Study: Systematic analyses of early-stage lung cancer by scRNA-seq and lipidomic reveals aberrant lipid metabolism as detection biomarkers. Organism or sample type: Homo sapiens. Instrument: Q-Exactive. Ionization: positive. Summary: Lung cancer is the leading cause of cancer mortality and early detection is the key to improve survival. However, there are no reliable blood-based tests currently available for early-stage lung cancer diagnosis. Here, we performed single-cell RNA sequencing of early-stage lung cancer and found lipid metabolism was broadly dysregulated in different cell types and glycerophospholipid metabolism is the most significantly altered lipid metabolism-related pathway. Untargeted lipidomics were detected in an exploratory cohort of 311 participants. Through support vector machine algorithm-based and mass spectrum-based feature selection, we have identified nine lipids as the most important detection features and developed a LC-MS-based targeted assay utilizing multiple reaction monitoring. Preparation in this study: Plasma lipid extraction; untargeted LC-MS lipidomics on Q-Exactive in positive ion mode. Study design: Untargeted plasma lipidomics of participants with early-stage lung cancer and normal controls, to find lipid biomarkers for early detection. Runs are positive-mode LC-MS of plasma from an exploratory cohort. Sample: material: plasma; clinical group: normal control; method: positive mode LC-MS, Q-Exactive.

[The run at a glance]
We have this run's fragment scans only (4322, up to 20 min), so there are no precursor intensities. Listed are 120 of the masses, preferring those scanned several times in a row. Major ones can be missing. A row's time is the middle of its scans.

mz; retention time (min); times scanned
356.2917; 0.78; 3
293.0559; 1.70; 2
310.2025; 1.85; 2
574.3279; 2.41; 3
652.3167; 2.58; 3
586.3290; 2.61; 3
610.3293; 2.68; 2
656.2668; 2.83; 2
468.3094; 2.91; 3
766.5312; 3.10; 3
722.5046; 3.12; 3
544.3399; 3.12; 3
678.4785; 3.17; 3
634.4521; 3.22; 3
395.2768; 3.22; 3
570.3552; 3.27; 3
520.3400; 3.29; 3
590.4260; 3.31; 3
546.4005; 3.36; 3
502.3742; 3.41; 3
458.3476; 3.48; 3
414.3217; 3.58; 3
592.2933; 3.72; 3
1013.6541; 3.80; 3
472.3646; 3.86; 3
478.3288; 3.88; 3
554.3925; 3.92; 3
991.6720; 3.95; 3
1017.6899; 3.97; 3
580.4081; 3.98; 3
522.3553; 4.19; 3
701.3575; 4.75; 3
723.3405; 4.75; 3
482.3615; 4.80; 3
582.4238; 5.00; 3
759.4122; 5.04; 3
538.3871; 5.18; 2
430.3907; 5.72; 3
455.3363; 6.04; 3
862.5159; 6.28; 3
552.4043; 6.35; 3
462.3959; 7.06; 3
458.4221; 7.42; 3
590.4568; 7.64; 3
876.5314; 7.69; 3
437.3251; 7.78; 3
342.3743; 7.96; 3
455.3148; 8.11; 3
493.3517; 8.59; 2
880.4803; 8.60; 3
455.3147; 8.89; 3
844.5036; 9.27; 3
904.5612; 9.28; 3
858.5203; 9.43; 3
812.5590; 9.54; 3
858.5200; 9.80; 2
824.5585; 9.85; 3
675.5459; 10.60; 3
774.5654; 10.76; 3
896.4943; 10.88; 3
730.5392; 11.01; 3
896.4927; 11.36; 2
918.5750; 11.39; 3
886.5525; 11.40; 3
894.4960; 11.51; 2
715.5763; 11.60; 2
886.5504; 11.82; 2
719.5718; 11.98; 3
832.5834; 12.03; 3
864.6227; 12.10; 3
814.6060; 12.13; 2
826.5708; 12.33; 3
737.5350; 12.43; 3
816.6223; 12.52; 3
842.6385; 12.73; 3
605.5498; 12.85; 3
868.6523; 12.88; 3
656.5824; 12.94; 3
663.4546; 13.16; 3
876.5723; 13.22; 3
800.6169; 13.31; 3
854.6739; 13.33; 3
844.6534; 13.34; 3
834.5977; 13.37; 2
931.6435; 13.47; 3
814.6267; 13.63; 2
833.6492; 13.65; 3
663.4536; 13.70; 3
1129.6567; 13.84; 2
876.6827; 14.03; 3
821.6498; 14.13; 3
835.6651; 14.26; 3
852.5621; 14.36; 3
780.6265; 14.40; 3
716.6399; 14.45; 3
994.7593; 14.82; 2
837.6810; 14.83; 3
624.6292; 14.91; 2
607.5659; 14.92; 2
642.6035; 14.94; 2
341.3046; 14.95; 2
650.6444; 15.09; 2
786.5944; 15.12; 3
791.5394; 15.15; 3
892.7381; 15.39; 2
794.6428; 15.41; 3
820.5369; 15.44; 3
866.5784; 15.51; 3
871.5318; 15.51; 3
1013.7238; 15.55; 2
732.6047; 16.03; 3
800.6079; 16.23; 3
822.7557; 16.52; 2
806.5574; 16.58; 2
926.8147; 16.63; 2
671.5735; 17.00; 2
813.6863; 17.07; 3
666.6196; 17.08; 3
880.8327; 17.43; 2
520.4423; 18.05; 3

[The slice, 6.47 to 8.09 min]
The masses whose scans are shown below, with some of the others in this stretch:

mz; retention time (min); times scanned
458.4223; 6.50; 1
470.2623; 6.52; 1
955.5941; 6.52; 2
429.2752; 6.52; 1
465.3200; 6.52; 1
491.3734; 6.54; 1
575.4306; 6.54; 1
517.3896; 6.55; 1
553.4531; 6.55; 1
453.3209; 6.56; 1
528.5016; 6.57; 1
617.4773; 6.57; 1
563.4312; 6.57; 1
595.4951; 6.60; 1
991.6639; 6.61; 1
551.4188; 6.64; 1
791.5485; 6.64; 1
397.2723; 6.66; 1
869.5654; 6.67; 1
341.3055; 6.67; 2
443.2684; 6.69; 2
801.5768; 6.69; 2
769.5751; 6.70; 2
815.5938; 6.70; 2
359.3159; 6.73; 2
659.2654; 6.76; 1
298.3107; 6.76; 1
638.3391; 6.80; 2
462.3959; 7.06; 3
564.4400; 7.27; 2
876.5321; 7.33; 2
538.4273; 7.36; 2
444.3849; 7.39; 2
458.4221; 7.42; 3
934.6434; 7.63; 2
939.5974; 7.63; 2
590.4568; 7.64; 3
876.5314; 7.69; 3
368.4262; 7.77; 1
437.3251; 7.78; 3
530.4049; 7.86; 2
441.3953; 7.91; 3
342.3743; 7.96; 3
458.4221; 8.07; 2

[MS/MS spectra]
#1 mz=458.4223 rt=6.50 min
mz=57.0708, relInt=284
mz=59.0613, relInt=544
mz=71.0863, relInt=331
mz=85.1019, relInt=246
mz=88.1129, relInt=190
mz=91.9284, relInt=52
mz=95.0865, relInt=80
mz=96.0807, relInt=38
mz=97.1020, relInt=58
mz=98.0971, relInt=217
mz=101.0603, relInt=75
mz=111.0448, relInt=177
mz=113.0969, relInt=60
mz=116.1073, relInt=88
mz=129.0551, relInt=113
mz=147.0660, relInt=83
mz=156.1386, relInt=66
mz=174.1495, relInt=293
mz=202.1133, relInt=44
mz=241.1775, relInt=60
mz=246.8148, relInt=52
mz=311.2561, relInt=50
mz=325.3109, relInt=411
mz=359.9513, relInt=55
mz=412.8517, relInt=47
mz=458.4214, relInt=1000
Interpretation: Composition C27H56NO4+; not identified further. Class: Fatty Acyls.
Peak formulas, by exact mass:
  57.0708: C4H9+
  71.0863: C5H11+
  85.1019: C6H13+
  88.1129: C5H14N+
  95.0865: C7H11+
  96.0807: C6H10N+
  97.1020: C7H13+
  98.0971: C6H12N+
  101.0603: C5H9O2+
  111.0448: C6H7O2+
  113.0969: C7H13O+
  116.1073: C6H14NO+
  129.0551: C6H9O3+
  147.0660: C6H11O4+
  156.1386: C9H18NO+
  174.1495: C9H20NO2+
  325.3109: C21H41O2+
  458.4214: precursor
Candidates for C27H55NO4 [M+H]+, with the chance of each:
  CCCCCCCCCCCCCCCCCC(=O)OC(C)CN(CC(C)O)CC(C)O (in silico), p=12%
  other, p=88%

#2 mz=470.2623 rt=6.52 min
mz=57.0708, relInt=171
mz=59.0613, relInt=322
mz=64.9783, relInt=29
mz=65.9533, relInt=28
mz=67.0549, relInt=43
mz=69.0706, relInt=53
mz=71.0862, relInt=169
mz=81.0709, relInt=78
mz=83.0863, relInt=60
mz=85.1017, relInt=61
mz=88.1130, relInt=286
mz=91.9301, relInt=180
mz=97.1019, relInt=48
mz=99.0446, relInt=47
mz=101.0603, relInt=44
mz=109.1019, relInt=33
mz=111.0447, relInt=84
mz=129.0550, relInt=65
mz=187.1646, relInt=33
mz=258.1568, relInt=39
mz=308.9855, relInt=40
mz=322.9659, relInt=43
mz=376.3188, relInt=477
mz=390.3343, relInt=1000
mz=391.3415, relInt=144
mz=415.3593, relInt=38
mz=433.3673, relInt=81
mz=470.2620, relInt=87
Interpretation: Ion formula probably C23H46BrNNaO2+.
Peak formulas, by exact mass:
  57.0708: C4H9+
  67.0549: C5H7+
  69.0706: C5H9+
  71.0862: C5H11+
  81.0709: C6H9+
  83.0863: C6H11+
  85.1017: C6H13+
  88.1130: C5H14N+
  97.1019: C7H13+
  99.0446: C5H7O2+
  101.0603: C5H9O2+
  376.3188: C22H43NNaO2+
  390.3343: C23H45NNaO2+
  470.2620: precursor
Candidates for C23H46BrNO2 [M+Na]+, with the chance of each:
  23-bromo-N-hydroxytricosanamide, O=C(CCCCCCCCCCCCCCCCCCCCCCBr)NO, p=7%
  N-bromo-N-hydroxytricosanamide, CCCCCCCCCCCCCCCCCCCCCCC(=O)N(O)Br, p=3%
  other, p=90%

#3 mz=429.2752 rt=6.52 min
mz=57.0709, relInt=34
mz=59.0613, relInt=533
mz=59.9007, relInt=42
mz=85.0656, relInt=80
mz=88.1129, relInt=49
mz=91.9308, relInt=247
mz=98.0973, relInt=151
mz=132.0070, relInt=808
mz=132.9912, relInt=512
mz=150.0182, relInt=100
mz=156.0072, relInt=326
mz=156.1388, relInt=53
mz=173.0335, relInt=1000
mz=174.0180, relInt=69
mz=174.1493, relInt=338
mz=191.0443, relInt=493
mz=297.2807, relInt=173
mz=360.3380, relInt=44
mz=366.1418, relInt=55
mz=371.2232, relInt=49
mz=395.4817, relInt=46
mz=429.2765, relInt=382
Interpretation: Fragments with one fitting formula: 98.0973 C6H12N+, 59.0613 C2H7N2+. No formula scored well. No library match.

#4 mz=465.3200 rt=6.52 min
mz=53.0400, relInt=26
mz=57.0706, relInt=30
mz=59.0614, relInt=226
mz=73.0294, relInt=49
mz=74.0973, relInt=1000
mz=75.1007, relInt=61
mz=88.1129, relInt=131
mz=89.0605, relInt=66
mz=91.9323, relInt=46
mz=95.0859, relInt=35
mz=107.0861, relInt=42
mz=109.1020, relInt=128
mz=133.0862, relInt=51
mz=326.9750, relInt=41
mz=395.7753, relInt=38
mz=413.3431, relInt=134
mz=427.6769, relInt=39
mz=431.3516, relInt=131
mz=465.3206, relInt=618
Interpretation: Ion formula probably C25H46NaO6+. A better scan would help confirm this. Much of the strong signal is not assigned to this ion.

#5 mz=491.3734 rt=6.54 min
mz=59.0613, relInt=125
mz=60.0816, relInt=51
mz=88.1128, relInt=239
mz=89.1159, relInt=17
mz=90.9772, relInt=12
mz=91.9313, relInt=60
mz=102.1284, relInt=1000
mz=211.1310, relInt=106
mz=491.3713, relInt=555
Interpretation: Fragments with one fitting formula: 102.1284 C6H16N+, 88.1128 C5H14N+, 60.0816 C3H10N+, 59.0613 C2H7N2+. No formula scored well. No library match.

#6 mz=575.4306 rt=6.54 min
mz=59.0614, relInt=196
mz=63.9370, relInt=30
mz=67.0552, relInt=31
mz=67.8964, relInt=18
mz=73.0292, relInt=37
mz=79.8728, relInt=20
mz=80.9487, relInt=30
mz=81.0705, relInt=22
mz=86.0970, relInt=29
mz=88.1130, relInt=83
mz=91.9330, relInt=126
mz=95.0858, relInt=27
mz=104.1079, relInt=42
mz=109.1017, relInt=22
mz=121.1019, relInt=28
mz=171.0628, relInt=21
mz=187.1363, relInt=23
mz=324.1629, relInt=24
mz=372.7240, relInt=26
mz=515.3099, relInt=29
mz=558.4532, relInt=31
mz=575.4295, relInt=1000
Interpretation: Fragments with one fitting formula: 121.1019 C9H13+, 109.1017 C8H13+, 104.1079 C5H14NO+, 95.0858 C7H11+, 88.1130 C5H14N+, 86.0970 C5H12N+, 81.0705 C6H9+, 73.0292 C3H5O2+, 67.0552 C5H7+, 59.0614 C2H7N2+. Often a marker: 104.1079 (choline); isomers are possible. No formula scored well. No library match.

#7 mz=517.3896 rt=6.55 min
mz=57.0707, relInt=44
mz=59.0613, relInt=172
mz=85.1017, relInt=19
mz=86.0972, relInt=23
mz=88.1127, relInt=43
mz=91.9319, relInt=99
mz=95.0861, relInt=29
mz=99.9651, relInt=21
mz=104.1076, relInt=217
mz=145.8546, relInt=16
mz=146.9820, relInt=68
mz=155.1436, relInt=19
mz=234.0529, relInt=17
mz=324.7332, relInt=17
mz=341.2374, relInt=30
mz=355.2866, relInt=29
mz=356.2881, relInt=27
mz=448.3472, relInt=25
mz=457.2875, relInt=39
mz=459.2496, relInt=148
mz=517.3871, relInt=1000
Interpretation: Fragments with one fitting formula: 104.1076 C5H14NO+, 95.0861 C7H11+, 88.1127 C5H14N+, 86.0972 C5H12N+, 85.1017 C6H13+, 59.0613 C2H7N2+, 57.0707 C4H9+. Often a marker: 104.1076 (choline); isomers are possible. No formula scored well. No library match.

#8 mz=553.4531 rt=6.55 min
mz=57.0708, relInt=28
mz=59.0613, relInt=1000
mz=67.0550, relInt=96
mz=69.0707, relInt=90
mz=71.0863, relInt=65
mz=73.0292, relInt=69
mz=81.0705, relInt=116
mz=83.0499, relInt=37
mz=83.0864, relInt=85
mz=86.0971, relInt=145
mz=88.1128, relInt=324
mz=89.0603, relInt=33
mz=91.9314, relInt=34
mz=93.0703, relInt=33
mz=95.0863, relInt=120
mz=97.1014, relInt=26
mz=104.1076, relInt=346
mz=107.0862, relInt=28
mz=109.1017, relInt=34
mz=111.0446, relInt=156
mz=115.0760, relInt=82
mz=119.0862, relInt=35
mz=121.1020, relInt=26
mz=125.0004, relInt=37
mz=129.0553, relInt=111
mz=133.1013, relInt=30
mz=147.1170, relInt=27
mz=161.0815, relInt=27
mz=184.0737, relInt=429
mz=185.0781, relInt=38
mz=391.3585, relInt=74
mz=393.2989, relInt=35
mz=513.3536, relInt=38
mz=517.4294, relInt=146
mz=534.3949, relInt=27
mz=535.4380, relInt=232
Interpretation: Fragments with one fitting formula: 104.1076 C5H14NO+, 95.0863 C7H11+, 88.1128 C5H14N+, 86.0971 C5H12N+, 83.0864 C6H11+, 81.0705 C6H9+, 73.0292 C3H5O2+, 71.0863 C5H11+, 69.0707 C5H9+, 67.0550 C5H7+, 59.0613 C2H7N2+. Often a marker: 104.1076 (choline); isomers are possible. No formula scored well. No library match.

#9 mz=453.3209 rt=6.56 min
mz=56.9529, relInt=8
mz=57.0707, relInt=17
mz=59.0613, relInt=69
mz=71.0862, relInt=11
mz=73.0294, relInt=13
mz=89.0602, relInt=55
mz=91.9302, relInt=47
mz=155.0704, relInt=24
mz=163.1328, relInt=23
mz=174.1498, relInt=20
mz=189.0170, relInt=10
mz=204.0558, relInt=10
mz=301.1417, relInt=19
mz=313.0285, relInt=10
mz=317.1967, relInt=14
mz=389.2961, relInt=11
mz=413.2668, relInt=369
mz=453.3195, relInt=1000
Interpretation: Ion formula probably C24H46NaO6+. A better scan would help confirm this.

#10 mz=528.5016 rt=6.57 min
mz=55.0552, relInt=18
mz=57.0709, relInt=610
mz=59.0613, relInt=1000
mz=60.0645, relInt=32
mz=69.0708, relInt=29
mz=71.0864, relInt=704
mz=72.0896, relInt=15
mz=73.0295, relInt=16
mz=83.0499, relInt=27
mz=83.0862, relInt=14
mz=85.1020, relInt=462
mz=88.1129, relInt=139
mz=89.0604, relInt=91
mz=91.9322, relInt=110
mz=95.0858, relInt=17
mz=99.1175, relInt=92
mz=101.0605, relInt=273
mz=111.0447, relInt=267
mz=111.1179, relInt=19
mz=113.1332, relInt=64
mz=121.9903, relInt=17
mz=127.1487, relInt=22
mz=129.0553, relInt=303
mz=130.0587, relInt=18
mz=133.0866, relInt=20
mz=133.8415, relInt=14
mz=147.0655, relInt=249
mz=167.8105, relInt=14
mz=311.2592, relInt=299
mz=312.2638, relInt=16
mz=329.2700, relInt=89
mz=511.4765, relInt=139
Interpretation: Likely formula C32H62O4 ([M+NH4]+, ion C32H66NO4+). Class: Fatty Acyls.
Peak formulas, by exact mass:
  57.0709: C4H9+
  71.0864: C5H11+
  85.1020: C6H13+
  99.1175: C7H15+
  101.0605: C5H9O2+
  111.0447: C6H7O2+
  113.1332: C8H17+
  129.0553: C6H9O3+
  147.0655: C6H11O4+
  329.2700: C19H37O4+
  511.4765: C32H63O4+
Candidates for C32H62O4 [M+NH4]+, with the chance of each:
  bis(11-methyldodecyl) hexanedioate, CC(C)CCCCCCCCCCOC(=O)CCCCC(=O)OCCCCCCCCCCC(C)C, p=16%
  ditridecyl hexanedioate, CCCCCCCCCCCCCOC(=O)CCCCC(=O)OCCCCCCCCCCCCC, p=12%
  other, p=72%

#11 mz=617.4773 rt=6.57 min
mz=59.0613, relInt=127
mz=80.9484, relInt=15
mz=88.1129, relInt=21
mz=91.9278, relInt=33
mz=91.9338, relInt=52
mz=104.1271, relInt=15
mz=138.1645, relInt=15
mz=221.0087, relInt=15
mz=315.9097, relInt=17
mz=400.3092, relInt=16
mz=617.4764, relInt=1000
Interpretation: Ion formula probably C36H66NaO6+. A better scan would help confirm this.

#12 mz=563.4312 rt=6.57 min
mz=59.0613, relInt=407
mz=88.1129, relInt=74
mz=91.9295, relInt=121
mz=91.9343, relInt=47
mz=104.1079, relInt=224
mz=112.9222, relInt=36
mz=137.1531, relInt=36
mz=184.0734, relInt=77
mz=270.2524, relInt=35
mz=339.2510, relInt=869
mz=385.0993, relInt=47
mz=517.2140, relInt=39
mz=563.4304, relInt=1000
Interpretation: Fragments with one fitting formula: 104.1079 C5H14NO+, 88.1129 C5H14N+, 59.0613 C2H7N2+. Often a marker: 104.1079 (choline); isomers are possible. No formula scored well. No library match.

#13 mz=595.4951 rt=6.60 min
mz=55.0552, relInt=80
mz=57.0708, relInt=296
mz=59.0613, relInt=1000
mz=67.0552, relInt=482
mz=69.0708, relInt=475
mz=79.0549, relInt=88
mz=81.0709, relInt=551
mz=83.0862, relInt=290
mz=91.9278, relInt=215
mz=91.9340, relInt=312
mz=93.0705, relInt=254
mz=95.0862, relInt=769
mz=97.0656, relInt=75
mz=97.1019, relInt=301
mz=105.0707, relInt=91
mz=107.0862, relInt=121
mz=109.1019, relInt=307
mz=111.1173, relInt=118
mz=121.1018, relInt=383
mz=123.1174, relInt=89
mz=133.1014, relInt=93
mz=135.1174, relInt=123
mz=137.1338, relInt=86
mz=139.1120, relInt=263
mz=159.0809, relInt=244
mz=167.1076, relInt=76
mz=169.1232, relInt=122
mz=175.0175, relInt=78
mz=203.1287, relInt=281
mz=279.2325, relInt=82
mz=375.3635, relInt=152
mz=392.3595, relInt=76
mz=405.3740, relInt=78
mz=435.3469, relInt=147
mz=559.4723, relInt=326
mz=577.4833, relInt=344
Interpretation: Ion formula probably C36H67O6+.
Peak formulas, by exact mass:
  55.0552: C4H7+
  57.0708: C4H9+
  67.0552: C5H7+
  69.0708: C5H9+
  79.0549: C6H7+
  81.0709: C6H9+
  83.0862: C6H11+
  93.0705: C7H9+
  95.0862: C7H11+
  97.0656: C6H9O+
  97.1019: C7H13+
  105.0707: C8H9+
  107.0862: C8H11+
  109.1019: C8H13+
  111.1173: C8H15+
  121.1018: C9H13+
  123.1174: C9H15+
  133.1014: C10H13+
  135.1174: C10H15+
  137.1338: C10H17+
  139.1120: C9H15O+
  159.0809: C11H11O+
  167.1076: C10H15O2+
  169.1232: C10H17O2+
  203.1287: C10H19O4+
  279.2325: C18H31O2+
  375.3635: C26H47O+
  405.3740: C27H49O2+
  435.3469: C27H47O4+
  559.4723: C36H63O4+
  577.4833: C36H65O5+

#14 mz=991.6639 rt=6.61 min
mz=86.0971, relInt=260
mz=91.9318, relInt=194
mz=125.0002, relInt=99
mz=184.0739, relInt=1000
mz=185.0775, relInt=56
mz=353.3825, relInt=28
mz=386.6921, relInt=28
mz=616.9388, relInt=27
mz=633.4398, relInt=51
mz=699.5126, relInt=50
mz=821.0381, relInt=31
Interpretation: Ion formula probably C48H101N2O14P2+. Another ion of the same compound would help confirm this.
Peak formulas, by exact mass:
  86.0971: C5H12N+
  184.0739: C5H15NO4P+
  699.5126: C36H77O8P2+

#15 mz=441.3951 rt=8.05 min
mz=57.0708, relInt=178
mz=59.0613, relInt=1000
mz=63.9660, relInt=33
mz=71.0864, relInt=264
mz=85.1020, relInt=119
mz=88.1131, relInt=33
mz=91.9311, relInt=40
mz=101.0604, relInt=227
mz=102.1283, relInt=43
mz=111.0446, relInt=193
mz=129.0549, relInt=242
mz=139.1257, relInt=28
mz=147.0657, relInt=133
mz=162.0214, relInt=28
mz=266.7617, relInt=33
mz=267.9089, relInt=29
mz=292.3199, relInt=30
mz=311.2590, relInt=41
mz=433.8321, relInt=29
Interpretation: Likely formula C27H52O4 ([M+H]+, ion C27H53O4+). Class: Fatty Acyls.
Peak formulas, by exact mass:
  57.0708: C4H9+
  71.0864: C5H11+
  85.1020: C6H13+
  101.0604: C5H9O2+
  111.0446: C6H7O2+
  129.0549: C6H9O3+
  147.0657: C6H11O4+
  311.2590: C19H35O3+
Candidates for C27H52O4 [M+H]+, with the chance of each:
  CCCCCCCCCCCCCOC(=O)CCCCC(=O)OCCCCCCCC (in silico), p=14%
  other, p=86%

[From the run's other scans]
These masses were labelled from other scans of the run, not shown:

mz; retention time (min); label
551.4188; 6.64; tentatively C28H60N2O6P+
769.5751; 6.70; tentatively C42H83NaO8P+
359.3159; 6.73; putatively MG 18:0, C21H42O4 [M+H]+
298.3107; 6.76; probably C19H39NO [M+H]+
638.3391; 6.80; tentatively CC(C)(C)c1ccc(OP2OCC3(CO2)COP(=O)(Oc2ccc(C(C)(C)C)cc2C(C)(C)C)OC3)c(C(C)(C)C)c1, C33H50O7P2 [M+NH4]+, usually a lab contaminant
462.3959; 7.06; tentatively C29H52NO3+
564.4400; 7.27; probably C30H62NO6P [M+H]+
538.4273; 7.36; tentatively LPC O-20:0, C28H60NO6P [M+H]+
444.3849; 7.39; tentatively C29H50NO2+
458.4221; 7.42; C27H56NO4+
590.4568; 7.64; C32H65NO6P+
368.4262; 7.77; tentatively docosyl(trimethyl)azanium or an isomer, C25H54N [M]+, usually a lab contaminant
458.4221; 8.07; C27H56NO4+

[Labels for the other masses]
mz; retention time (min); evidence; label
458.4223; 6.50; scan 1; C27H56NO4+
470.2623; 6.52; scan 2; tentatively C23H46BrNNaO2+
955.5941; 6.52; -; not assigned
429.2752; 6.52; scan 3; not assigned
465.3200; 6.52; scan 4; tentatively C25H46NaO6+ (the spectrum may be mixed)
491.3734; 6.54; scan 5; not assigned
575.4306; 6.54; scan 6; not assigned
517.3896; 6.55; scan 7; not assigned
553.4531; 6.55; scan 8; not assigned
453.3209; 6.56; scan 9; tentatively C24H46NaO6+
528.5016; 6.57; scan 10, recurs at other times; probably C32H62O4 [M+NH4]+ (perhaps background, or a peak's tail)
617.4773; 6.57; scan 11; tentatively C36H66NaO6+
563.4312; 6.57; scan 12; not assigned
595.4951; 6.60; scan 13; tentatively C36H67O6+
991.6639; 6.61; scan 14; tentatively C48H101N2O14P2+
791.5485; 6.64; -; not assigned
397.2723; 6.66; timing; probably [M+K]+ of the molecule that gives 359.3159 (putatively MG 18:0)
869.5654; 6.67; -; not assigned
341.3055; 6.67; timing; probably [M+H-H2O]+ of the molecule that gives 359.3159 (putatively MG 18:0)
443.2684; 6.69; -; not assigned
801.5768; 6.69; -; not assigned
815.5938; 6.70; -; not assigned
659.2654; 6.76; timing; probably [M+K]+ of the molecule that gives 638.3391 (C33H50O7P2), usually a lab contaminant
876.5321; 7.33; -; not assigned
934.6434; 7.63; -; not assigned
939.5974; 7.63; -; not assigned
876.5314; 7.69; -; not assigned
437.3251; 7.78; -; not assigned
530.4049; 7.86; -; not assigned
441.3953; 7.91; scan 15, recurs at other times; probably C27H52O4 [M+H]+ (perhaps background, or a peak's tail)
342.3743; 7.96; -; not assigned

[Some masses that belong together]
- At 6.73 min, 3 masses probably come from one molecule, putatively MG 18:0 (C21H42O4): 359.3159 [M+H]+, 397.2723 [M+K]+ and 341.3055 [M+H-H2O]+.
- At 6.80 min, 2 masses probably come from one molecule, tentatively CC(C)(C)c1ccc(OP2OCC3(CO2)COP(=O)(Oc2ccc(C(C)(C)C)cc2C(C)(C)C)OC3)c(C(C)(C)C)c1 (C33H50O7P2), usually a lab contaminant: 638.3391 [M+NH4]+ and 659.2654 [M+K]+.